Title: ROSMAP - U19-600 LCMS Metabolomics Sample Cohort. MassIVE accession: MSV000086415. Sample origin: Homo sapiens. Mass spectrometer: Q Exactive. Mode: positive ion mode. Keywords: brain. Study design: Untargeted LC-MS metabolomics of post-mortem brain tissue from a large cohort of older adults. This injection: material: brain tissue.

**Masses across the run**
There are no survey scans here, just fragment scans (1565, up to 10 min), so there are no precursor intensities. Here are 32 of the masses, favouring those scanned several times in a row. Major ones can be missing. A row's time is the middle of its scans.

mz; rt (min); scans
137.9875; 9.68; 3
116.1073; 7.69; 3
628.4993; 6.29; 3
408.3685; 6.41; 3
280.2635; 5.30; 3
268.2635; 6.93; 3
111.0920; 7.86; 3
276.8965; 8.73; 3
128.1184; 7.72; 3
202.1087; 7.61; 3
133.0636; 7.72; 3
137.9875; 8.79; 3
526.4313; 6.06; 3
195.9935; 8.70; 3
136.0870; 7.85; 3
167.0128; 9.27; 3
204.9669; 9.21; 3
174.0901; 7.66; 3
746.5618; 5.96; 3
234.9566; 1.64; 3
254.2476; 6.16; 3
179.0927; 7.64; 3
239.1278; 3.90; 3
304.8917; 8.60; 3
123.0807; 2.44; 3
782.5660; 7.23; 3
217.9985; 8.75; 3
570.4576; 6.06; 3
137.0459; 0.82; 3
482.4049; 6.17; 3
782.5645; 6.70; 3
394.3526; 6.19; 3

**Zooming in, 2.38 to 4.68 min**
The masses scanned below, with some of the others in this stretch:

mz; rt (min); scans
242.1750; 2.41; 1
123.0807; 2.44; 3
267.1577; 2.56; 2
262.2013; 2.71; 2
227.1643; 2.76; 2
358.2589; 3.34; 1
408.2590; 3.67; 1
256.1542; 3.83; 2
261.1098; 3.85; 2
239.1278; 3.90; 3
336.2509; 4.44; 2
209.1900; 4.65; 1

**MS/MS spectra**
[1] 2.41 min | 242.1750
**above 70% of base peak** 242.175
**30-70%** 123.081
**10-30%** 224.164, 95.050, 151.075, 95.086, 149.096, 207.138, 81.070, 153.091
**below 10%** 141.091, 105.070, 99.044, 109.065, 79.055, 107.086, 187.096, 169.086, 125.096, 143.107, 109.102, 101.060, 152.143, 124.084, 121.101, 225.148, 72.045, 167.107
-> The ion is C13H24NO3+. Estimated probability 0.96.
Peaks: 79.055 C6H7+ | 81.070 C6H9+ | 95.050 C6H7O+ | 95.086 C7H11+ | 99.044 C5H7O2+ | 101.060 C5H9O2+ | 105.070 C8H9+ | 107.086 C8H11+ | 109.065 C7H9O+ | 109.102 C8H13+ | 121.101 C9H13+ | 123.081 C8H11O+ | 125.096 C8H13O+ | 141.091 C8H13O2+ | 143.107 C8H15O2+ (loss of C5H9NO) | 149.096 C10H13O+ | 152.143 C10H18N+ (loss of C3H6O3) | 153.091 C9H13O2+ (loss of C4H11NO) | 167.107 C10H15O2+ (loss of C3H9NO) | 169.086 C9H13O3+ (loss of C4H11N) | 207.138 C13H19O2+ (loss of H2O + NH3) | 224.164 C13H22NO2+ (loss of H2O) | 225.148 C13H21O3+ (loss of NH3) | 242.175 C13H24NO3+ precursor

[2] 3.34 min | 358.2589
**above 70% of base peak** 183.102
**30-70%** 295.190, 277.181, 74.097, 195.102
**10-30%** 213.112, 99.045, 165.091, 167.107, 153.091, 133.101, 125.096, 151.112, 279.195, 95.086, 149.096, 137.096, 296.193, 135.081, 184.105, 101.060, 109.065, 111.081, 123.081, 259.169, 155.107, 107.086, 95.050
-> The ion is C19H36NO5+. Estimated probability 0.93.
Peaks: 95.050 C6H7O+ | 95.086 C7H11+ | 99.045 C5H7O2+ | 101.060 C5H9O2+ | 107.086 C8H11+ | 109.065 C7H9O+ | 111.081 C7H11O+ | 123.081 C8H11O+ | 125.096 C8H13O+ | 133.101 C10H13+ | 135.081 C9H11O+ | 137.096 C9H13O+ | 149.096 C10H13O+ | 151.112 C10H15O+ | 153.091 C9H13O2+ | 155.107 C9H15O2+ | 165.091 C10H13O2+ | 167.107 C10H15O2+ | 183.102 C10H15O3+ | 195.102 C11H15O3+ | 213.112 C11H17O4+ | 259.169 C17H23O2+ | 277.181 C17H25O3+ | 295.190 C17H27O4+

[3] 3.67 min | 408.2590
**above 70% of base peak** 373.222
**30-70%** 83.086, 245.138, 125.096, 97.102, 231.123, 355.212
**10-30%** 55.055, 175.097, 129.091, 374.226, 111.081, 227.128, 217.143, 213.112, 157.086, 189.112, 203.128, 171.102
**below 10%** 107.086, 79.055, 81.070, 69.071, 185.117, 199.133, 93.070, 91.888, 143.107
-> Likely formula C19H34O8 ([M+NH4]+, ion C19H38NO8+). Estimated probability 0.98.
Peaks: 55.055 C4H7+ | 69.071 C5H9+ | 79.055 C6H7+ | 81.070 C6H9+ | 83.086 C6H11+ | 93.070 C7H9+ | 97.102 C7H13+ | 107.086 C8H11+ | 111.081 C7H11O+ | 125.096 C8H13O+ | 129.091 C7H13O2+ | 143.107 C8H15O2+ | 157.086 C8H13O3+ | 171.102 C9H15O3+ | 175.097 C8H15O4+ | 185.117 C10H17O3+ | 189.112 C9H17O4+ | 199.133 C11H19O3+ | 203.128 C10H19O4+ | 213.112 C11H17O4+ | 217.143 C11H21O4+ | 231.123 C11H19O5+ | 245.138 C12H21O5+ | 355.212 C19H31O6+ (loss of 2 H2O + NH3) | 373.222 C19H33O7+ (loss of H2O + NH3)

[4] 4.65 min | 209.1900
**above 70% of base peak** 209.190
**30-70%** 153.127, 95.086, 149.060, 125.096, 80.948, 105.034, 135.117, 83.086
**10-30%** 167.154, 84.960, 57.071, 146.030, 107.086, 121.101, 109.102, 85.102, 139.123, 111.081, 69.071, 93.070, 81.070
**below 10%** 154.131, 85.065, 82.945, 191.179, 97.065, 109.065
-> The ion is C14H25O+. Estimated probability 1.00.
Peaks: 57.071 C4H9+ | 69.071 C5H9+ | 81.070 C6H9+ | 83.086 C6H11+ | 85.065 C5H9O+ | 85.102 C6H13+ | 93.070 C7H9+ | 95.086 C7H11+ | 97.065 C6H9O+ | 107.086 C8H11+ | 109.065 C7H9O+ | 109.102 C8H13+ | 111.081 C7H11O+ (loss of C7H14) | 121.101 C9H13+ (loss of C5H12O) | 125.096 C8H13O+ (loss of C6H12) | 135.117 C10H15+ (loss of C4H10O) | 153.127 C10H17O+ (loss of C4H8) | 191.179 C14H23+ (loss of H2O) | 209.190 C14H25O+ precursor

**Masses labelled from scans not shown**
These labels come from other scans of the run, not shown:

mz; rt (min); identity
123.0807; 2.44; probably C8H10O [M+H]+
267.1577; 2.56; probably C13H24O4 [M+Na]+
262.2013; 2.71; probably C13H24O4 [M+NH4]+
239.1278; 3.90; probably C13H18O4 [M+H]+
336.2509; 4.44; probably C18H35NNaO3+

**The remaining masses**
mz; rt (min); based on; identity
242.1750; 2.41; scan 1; C13H24NO3+
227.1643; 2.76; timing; probably [M+H-H2O]+ of the molecule that gives 262.2013 (C13H24O4)
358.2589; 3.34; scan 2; C19H36NO5+
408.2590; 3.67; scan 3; probably C19H34O8 [M+NH4]+
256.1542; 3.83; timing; probably [M+NH4]+ of the molecule that gives 239.1278 (C13H18O4)
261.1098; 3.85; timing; probably [M+Na]+ of the molecule that gives 239.1278 (C13H18O4)
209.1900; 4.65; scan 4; C14H25O+

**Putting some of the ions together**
- At 2.71 min, 2 masses probably come from one molecule, C13H24O4: 262.2013 [M+NH4]+ and 227.1643 [M+H-H2O]+.
- At 3.90 min, 3 masses probably come from one molecule, C13H18O4: 239.1278 [M+H]+, 261.1098 [M+Na]+ and 256.1542 [M+NH4]+.